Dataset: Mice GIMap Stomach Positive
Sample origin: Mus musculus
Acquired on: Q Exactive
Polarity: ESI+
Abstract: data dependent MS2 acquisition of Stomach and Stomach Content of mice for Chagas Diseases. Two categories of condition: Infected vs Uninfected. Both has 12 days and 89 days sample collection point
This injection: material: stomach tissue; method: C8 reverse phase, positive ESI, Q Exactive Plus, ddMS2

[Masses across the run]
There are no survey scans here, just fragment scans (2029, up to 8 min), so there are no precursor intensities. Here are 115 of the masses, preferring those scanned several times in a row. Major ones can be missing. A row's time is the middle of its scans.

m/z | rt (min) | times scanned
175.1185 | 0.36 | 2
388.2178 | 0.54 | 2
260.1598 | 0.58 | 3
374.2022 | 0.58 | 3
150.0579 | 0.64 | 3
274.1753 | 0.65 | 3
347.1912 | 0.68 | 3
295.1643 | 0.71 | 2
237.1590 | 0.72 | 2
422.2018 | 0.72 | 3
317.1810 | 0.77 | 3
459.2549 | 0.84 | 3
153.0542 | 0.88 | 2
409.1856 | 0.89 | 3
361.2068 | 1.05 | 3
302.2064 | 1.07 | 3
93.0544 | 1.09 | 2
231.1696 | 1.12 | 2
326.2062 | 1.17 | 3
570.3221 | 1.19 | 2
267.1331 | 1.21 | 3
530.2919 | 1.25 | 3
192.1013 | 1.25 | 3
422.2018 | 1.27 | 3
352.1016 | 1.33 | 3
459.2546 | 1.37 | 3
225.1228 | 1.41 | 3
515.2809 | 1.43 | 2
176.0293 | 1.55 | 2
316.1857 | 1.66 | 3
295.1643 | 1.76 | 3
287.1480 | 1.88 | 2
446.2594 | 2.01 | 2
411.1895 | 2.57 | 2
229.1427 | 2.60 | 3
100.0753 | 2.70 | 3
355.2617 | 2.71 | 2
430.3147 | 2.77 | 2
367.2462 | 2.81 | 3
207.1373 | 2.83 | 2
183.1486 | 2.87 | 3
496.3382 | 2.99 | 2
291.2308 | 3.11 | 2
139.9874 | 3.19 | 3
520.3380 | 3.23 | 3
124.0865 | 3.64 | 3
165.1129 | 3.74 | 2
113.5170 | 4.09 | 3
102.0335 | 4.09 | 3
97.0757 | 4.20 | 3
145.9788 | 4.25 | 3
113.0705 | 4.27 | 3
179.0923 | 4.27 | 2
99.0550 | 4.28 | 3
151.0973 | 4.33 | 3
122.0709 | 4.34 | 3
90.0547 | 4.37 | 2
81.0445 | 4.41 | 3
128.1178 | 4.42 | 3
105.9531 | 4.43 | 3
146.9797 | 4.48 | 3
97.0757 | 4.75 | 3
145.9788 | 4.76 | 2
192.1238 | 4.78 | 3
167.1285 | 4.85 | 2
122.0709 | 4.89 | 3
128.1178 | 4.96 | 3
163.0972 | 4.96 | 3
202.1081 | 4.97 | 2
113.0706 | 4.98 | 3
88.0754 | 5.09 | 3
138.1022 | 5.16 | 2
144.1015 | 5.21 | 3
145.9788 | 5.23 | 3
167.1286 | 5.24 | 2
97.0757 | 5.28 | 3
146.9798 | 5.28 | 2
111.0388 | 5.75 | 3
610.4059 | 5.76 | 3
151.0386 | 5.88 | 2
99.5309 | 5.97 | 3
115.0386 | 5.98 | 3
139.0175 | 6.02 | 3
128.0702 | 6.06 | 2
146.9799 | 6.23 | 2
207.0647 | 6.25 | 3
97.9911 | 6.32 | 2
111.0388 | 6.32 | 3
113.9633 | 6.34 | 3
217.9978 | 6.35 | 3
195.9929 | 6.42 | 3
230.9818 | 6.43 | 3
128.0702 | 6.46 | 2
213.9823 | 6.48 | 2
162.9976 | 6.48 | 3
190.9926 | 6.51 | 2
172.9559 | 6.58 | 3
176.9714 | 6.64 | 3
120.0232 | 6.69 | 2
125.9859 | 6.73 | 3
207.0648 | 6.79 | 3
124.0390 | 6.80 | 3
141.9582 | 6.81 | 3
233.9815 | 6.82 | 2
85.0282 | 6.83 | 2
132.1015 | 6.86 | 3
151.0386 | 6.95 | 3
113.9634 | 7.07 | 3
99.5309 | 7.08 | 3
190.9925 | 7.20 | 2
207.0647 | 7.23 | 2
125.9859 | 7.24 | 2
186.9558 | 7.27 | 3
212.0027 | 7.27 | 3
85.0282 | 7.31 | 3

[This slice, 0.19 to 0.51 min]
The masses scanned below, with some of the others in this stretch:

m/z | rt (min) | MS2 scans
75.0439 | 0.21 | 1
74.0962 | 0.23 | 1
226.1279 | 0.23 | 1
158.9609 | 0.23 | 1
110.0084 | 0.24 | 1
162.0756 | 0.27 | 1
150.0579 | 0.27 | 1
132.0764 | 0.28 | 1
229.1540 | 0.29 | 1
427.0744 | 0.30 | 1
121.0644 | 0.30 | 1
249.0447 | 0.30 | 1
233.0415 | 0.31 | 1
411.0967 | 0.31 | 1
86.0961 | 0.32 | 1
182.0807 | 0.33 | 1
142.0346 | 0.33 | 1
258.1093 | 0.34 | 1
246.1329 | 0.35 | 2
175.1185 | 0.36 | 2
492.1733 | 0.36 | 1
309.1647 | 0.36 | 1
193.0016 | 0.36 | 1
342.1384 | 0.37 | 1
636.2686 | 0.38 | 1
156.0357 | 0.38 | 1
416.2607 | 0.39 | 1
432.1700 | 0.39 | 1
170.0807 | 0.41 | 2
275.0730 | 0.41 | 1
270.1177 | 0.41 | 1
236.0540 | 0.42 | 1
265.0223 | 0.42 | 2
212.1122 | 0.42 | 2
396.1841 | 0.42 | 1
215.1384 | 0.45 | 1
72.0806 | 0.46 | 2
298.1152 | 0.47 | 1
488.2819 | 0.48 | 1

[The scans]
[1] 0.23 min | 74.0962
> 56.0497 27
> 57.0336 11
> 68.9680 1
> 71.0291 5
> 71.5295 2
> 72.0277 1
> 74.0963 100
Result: The ion is C4H12N+. A better scan would help confirm this.

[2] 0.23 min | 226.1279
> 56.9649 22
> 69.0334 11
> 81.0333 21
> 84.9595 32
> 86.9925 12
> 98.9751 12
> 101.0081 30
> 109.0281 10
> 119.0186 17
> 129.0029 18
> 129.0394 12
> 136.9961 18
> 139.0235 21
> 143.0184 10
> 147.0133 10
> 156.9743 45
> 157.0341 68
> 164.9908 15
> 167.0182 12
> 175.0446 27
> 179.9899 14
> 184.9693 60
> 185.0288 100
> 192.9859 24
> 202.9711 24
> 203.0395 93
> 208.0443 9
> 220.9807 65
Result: Low-mass fragments fit 69.0334 C4H5O+. No formula scored well. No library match.

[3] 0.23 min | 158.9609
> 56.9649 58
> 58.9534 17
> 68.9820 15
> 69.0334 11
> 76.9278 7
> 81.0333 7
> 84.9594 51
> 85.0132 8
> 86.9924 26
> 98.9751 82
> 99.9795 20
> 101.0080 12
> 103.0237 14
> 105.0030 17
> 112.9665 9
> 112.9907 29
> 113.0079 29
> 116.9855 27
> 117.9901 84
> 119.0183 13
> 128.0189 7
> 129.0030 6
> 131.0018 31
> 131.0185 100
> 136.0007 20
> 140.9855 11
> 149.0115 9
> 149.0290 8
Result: Likely inorganic or metal-containing ion. A better scan would help confirm this.

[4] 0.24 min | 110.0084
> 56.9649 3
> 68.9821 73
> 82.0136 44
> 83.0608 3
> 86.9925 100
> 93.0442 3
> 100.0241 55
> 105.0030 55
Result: Likely magnesium adduct ion: MgC3H4NO2+.

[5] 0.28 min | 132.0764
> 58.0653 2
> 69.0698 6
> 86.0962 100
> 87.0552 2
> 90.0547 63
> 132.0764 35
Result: The ion is C4H10N3O2+. Some main peaks are unassigned, so the spectrum may be mixed.

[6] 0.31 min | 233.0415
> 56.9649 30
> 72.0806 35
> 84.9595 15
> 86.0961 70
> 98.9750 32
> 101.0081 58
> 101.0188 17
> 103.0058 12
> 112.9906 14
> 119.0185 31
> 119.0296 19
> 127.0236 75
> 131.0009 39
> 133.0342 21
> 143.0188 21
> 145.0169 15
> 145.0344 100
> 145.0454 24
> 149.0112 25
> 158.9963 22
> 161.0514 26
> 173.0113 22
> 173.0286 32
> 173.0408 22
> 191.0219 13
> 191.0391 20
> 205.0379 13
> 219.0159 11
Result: Low-mass fragments fit 72.0806 C4H10N+. No formula scored well. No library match.

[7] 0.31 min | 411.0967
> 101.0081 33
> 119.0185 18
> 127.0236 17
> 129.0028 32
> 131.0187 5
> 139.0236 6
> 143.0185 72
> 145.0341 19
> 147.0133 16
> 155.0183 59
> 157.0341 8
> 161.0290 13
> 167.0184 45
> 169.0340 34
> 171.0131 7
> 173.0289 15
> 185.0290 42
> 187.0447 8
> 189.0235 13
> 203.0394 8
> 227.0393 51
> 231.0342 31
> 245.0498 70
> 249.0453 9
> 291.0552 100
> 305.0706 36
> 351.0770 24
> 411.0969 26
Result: Neutral losses: C2H4O2 to 351.0770, C6H12O6 to 231.0342. Tentative formulas, best first: C19H20N2NaO5S+, score 0.09. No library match.

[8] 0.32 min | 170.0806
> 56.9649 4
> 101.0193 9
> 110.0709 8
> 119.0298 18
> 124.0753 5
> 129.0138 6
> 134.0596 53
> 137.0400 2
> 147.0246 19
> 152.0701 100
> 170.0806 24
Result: Tentatively pyridoxine, Cc1ncc(CO)c(CO)c1O (C8H11NO3, [M+H]+). A better scan would help confirm this.
Chance of each structure for C8H11NO3 [M+H]+: 54% pyridoxine, Cc1ncc(CO)c(CO)c1O; 46% none of these
Peak formulas, by exact mass: 124.0753 C7H10NO+ (loss of CH2O2); 134.0596 C8H8NO+ (loss of 2 H2O); 152.0701 C8H10NO2+ (loss of H2O); 170.0806 C8H12NO3+ (precursor)

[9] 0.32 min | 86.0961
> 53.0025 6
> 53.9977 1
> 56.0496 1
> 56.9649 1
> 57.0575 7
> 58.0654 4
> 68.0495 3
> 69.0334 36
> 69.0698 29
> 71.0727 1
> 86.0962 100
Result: Ion C5H12N+, likely [M+H]+ of C5H11N; structure open.

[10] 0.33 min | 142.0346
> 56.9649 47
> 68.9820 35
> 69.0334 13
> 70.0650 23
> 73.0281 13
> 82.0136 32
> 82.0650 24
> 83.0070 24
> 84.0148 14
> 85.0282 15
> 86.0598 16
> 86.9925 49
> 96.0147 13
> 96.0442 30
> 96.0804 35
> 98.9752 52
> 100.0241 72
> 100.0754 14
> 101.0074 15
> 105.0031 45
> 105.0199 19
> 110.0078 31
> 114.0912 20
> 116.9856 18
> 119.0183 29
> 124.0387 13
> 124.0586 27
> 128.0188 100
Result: Neutral losses: CH4O to 110.0078, C2H2O to 100.0241, C2H4O2 to 82.0136. Low-mass fragments fit 73.0281 C3H5O2+. No formula scored well. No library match.

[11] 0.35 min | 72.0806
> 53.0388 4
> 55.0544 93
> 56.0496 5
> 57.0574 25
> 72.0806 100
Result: The ion is C4H10N+.
Peak formulas, by exact mass: 55.0544 C4H7+ (loss of NH3); 56.0496 C3H6N+ (loss of CH4); 72.0806 C4H10N+ (precursor)

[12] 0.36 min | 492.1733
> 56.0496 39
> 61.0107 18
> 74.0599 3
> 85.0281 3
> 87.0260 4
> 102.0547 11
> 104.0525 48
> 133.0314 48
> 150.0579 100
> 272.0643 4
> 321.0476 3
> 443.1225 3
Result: Low-mass fragments fit 102.0547 C4H8NO2+, 56.0496 C3H6N+. No formula scored well. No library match.

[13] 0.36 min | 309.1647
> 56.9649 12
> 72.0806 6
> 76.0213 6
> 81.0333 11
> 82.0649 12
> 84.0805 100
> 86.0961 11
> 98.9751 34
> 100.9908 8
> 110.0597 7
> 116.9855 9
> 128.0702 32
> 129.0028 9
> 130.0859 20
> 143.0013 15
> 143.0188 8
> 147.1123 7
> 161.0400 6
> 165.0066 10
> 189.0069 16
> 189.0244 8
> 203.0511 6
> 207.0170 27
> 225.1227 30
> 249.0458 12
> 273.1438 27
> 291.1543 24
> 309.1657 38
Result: Tentatively fructosyl-lysine, NC(CCCCNCC(=O)C(O)C(O)C(O)CO)C(=O)O (C12H24N2O7, [M+H]+). Class: Carboxylic acids and derivatives.
Chance of each structure for C12H24N2O7 [M+H]+: 56% fructosyl-lysine, NC(CCCCNCC(=O)C(O)C(O)C(O)CO)C(=O)O; 4% NCCCCC(NCC1(O)OCC(O)C(O)C1O)C(=O)O; 4% NC(CCCCNCC1(O)OCC(O)C(O)C1O)C(=O)O; 36% none of these
Peak formulas, by exact mass: 72.0806 C4H10N+; 81.0333 C5H5O+; 82.0649 C5H8N+; 84.0805 C5H10N+; 86.0961 C5H12N+; 110.0597 C6H8NO+; 128.0702 C6H10NO2+ (loss of C6H15NO5); 130.0859 C6H12NO2+ (loss of C6H13NO5); 147.1123 C6H15N2O2+ (loss of C6H10O5); 225.1227 C11H17N2O3+; 273.1438 C12H21N2O5+ (loss of 2 H2O); 291.1543 C12H23N2O6+ (loss of H2O); 309.1657 C12H25N2O7+ (precursor)

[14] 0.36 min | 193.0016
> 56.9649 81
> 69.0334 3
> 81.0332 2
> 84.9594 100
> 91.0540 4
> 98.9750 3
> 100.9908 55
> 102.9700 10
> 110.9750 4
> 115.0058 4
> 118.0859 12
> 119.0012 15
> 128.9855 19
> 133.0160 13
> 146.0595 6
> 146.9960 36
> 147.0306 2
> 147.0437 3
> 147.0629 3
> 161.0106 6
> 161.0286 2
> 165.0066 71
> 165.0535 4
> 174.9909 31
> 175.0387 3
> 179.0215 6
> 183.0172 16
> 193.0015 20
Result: Likely calcium adduct ion: CaC4H9O6+.

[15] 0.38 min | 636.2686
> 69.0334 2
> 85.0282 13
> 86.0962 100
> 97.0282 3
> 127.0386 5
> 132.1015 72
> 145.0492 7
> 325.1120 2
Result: Tentative formulas, best first: C24H46NO18+, score 0.81; C28H48NO11P2+, score 0.12. Assuming C24H46NO18+: peaks explained: 145.0492 C6H9O4+, 132.1015 C6H14NO2+, 127.0386 C6H7O3+, 86.0962 C5H12N+, 85.0282 C4H5O2+. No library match.

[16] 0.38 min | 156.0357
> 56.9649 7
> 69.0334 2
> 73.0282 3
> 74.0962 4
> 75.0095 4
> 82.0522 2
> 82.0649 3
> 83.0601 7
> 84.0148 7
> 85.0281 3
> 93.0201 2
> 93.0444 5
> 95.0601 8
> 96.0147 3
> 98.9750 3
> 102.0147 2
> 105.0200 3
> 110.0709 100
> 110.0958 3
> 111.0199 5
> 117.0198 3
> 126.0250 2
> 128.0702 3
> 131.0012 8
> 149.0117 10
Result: Low-mass fragments fit 95.0601 C5H7N2+, 93.0444 C5H5N2+, 83.0601 C4H7N2+. No formula scored well. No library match.

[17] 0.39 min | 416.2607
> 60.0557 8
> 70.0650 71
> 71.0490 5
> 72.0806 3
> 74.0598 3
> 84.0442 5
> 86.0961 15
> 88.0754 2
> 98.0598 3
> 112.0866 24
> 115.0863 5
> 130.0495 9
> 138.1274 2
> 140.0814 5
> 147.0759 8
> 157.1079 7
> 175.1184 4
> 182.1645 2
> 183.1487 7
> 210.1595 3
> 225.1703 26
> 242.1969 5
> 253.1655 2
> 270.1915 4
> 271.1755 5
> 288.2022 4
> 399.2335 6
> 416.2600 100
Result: Ion C17H34N7O5+, likely [M+H]+ of C17H33N7O5; structure open. Class: Polypeptides.
Chance of each structure for C17H33N7O5 [M+H]+: 18% Arg-Ile-Gln, CCC(C)C(NC(=O)C(N)CCCN=C(N)N)C(=O)NC(CCC(N)=O)C(=O)O; 9% Arg-Leu-Gln, CC(C)CC(NC(=O)C(N)CCCN=C(N)N)C(=O)NC(CCC(N)=O)C(=O)O; 73% none of these
Peak formulas, by exact mass: 70.0650 C4H8N+; 71.0490 C4H7O+; 74.0598 C3H8NO+; 84.0442 C4H6NO+; 86.0961 C5H12N+; 112.0866 C5H10N3+; 115.0863 C5H11N2O+; 130.0495 C5H8NO3+; 140.0814 C6H10N3O+; 147.0759 C5H11N2O3+; 157.1079 C6H13N4O+; 175.1184 C6H15N4O2+; 183.1487 C10H19N2O+; 210.1595 C11H20N3O+; 225.1703 C11H21N4O+ (loss of C6H13N3O4); 242.1969 C11H24N5O+ (loss of C6H10N2O4); 270.1915 C12H24N5O2+ (loss of C5H10N2O3); 271.1755 C12H23N4O3+ (loss of C5H11N3O2); 288.2022 C12H26N5O3+ (loss of C5H8N2O2); 399.2335 C17H31N6O5+ (loss of NH3); 416.2600 C17H34N7O5+ (precursor)

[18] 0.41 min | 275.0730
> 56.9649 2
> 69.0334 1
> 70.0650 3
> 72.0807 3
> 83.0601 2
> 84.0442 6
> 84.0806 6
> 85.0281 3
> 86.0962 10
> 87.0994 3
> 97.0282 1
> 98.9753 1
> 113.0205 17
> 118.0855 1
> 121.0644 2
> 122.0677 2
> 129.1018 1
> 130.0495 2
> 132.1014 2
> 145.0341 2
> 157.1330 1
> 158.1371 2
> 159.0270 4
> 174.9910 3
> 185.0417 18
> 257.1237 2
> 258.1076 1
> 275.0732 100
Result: Neutral losses: C6H10O5 to 113.0205. Low-mass fragments fit 130.0495 C5H8NO3+, 121.0644 C8H9O+, 97.0282 C5H5O2+, 85.0281 C4H5O2+, 84.0806 C5H10N+, 84.0442 C4H6NO+, 83.0601 C4H7N2+, 72.0807 C4H10N+, 70.0650 C4H8N+, 69.0334 C4H5O+. No formula scored well. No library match.

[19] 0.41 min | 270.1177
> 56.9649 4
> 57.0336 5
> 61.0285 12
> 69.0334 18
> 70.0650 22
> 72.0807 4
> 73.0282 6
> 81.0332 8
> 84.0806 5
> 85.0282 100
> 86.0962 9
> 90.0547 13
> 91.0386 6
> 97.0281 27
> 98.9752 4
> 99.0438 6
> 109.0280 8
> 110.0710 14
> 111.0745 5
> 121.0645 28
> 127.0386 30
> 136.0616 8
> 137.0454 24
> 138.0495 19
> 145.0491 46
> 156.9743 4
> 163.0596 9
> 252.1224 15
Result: Tentative composition C9H20NO8+.
Peak formulas, by exact mass: 57.0336 C3H5O+; 61.0285 C2H5O2+; 69.0334 C4H5O+; 73.0282 C3H5O2+ (loss of C6H15NO6); 81.0332 C5H5O+; 85.0282 C4H5O2+; 91.0386 C3H7O3+ (loss of C6H13NO5); 97.0281 C5H5O2+; 99.0438 C5H7O2+; 109.0280 C6H5O2+; 121.0645 C8H9O+; 127.0386 C6H7O3+; 145.0491 C6H9O4+; 163.0596 C6H11O5+ (loss of C3H9NO3)

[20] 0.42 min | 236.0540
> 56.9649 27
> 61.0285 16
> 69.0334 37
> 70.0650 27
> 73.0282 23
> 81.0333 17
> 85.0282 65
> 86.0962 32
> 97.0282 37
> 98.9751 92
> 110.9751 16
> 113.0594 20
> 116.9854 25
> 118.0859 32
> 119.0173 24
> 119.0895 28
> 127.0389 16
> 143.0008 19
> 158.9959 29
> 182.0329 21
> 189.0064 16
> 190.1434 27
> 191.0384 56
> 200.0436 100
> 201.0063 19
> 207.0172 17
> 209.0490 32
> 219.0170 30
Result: Low-mass fragments fit 127.0389 C6H7O3+, 113.0594 C6H9O2+, 97.0282 C5H5O2+, 85.0282 C4H5O2+, 81.0333 C5H5O+, 73.0282 C3H5O2+, 70.0650 C4H8N+, 69.0334 C4H5O+, 61.0285 C2H5O2+. No formula scored well. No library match.

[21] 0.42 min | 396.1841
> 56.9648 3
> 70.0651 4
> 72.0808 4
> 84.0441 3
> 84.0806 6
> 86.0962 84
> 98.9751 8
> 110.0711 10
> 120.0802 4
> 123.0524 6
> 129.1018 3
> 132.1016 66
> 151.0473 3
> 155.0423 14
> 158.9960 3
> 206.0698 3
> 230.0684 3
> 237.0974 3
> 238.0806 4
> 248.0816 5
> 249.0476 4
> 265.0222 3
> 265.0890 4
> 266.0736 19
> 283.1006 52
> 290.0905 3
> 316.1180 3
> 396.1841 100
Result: Ion C15H27N5NaO6+, likely [M+Na]+ of C15H27N5O6; structure open. Class: Polypeptides. A better scan would help confirm this.
Peak formulas, by exact mass: 70.0651 C4H8N+; 72.0808 C4H10N+; 84.0806 C5H10N+; 86.0962 C5H12N+; 110.0711 C5H8N3+; 120.0802 C8H10N+; 123.0524 C4H8N2NaO+; 132.1016 C6H14NO2+; 155.0423 C4H8N2NaO3+; 249.0476 C9H10N2NaO5+ (loss of C6H17N3O); 265.0890 C9H14N4NaO4+ (loss of C6H13NO2); 266.0736 C9H13N3NaO5+ (loss of C6H14N2O); 283.1006 C9H16N4NaO5+ (loss of C6H11NO); 396.1841 C15H27N5NaO6+ (precursor)

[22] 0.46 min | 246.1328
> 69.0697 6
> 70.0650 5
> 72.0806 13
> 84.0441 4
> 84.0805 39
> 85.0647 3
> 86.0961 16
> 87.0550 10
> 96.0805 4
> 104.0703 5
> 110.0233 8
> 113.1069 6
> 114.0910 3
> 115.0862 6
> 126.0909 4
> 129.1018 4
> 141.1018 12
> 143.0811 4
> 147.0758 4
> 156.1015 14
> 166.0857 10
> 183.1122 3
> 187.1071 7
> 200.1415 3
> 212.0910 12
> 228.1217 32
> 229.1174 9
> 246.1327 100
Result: The ion is C11H20NO5+. A better scan would help confirm this.
Peak formulas, by exact mass: 69.0697 C5H9+ (loss of C6H11NO5); 70.0650 C4H8N+ (loss of C7H12O5); 72.0806 C4H10N+ (loss of C7H10O5); 84.0441 C4H6NO+ (loss of C7H14O4); 84.0805 C5H10N+ (loss of C6H10O5); 85.0647 C5H9O+ (loss of C6H11NO4); 86.0961 C5H12N+ (loss of C6H8O5); 96.0805 C6H10N+ (loss of C5H10O5); 104.0703 C4H10NO2+ (loss of C7H10O3); 110.0233 C5H4NO2+; 114.0910 C6H12NO+ (loss of C5H8O4); 126.0909 C7H12NO+ (loss of C4H8O4); 156.1015 C8H14NO2+ (loss of C3H6O3); 166.0857 C9H12NO2+; 212.0910 C10H14NO4+; 228.1217 C11H18NO4+ (loss of H2O); 246.1327 C11H20NO5+ (precursor)

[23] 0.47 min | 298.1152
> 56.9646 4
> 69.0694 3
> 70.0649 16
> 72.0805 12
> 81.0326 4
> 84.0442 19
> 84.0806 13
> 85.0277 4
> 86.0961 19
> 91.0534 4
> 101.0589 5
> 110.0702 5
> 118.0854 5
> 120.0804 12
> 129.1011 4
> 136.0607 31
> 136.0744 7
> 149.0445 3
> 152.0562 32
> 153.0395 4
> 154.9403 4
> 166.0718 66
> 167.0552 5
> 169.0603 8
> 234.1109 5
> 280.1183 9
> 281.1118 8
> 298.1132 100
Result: Low-mass fragments fit 169.0603 C7H9N2O3+, 166.0718 C6H8N5O+, 120.0804 C8H10N+, 86.0961 C5H12N+, 85.0277 C4H5O2+, 84.0806 C5H10N+, 84.0442 C4H6NO+, 72.0805 C4H10N+, 70.0649 C4H8N+. No formula scored well. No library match.

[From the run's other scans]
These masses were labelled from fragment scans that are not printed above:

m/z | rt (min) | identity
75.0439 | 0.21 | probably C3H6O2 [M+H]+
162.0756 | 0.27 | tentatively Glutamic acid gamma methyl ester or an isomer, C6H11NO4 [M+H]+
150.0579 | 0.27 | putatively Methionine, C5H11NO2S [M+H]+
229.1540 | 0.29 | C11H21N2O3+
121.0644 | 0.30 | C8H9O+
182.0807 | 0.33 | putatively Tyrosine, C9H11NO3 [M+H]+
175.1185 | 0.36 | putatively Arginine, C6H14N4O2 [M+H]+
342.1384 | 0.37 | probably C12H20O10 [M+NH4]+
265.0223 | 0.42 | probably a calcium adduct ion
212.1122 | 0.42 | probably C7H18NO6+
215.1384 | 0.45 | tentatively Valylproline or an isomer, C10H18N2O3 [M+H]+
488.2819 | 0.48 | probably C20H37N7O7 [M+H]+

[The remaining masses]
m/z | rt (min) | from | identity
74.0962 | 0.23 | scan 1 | probably C4H12N+
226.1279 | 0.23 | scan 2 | unknown
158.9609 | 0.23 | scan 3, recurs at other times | probably an inorganic or metal-containing ion (perhaps background, or a peak's tail)
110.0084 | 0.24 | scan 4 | probably a magnesium adduct ion
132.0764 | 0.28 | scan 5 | probably C4H10N3O2+ (the spectrum may be mixed)
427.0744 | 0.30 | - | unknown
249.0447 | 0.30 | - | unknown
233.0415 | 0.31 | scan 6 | unknown
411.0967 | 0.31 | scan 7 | unknown
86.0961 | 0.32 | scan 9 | probably C5H11N [M+H]+
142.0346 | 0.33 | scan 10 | unknown
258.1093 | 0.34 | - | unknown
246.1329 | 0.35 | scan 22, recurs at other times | probably C11H20NO5+ (perhaps background, or a peak's tail)
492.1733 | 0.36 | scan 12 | unknown
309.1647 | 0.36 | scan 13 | tentatively fructosyl-lysine, C12H24N2O7 [M+H]+
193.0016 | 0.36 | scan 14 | probably a calcium adduct ion
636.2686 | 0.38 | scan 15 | unknown
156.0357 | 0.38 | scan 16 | unknown
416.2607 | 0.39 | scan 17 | probably C17H33N7O5 [M+H]+
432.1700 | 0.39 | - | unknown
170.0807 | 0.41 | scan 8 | tentatively pyridoxine, C8H11NO3 [M+H]+
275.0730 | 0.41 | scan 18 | unknown
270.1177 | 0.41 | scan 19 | tentatively C9H20NO8+
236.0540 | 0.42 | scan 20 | unknown
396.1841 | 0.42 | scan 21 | probably C15H27N5O6 [M+Na]+
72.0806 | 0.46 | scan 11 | C4H10N+
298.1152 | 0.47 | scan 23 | unknown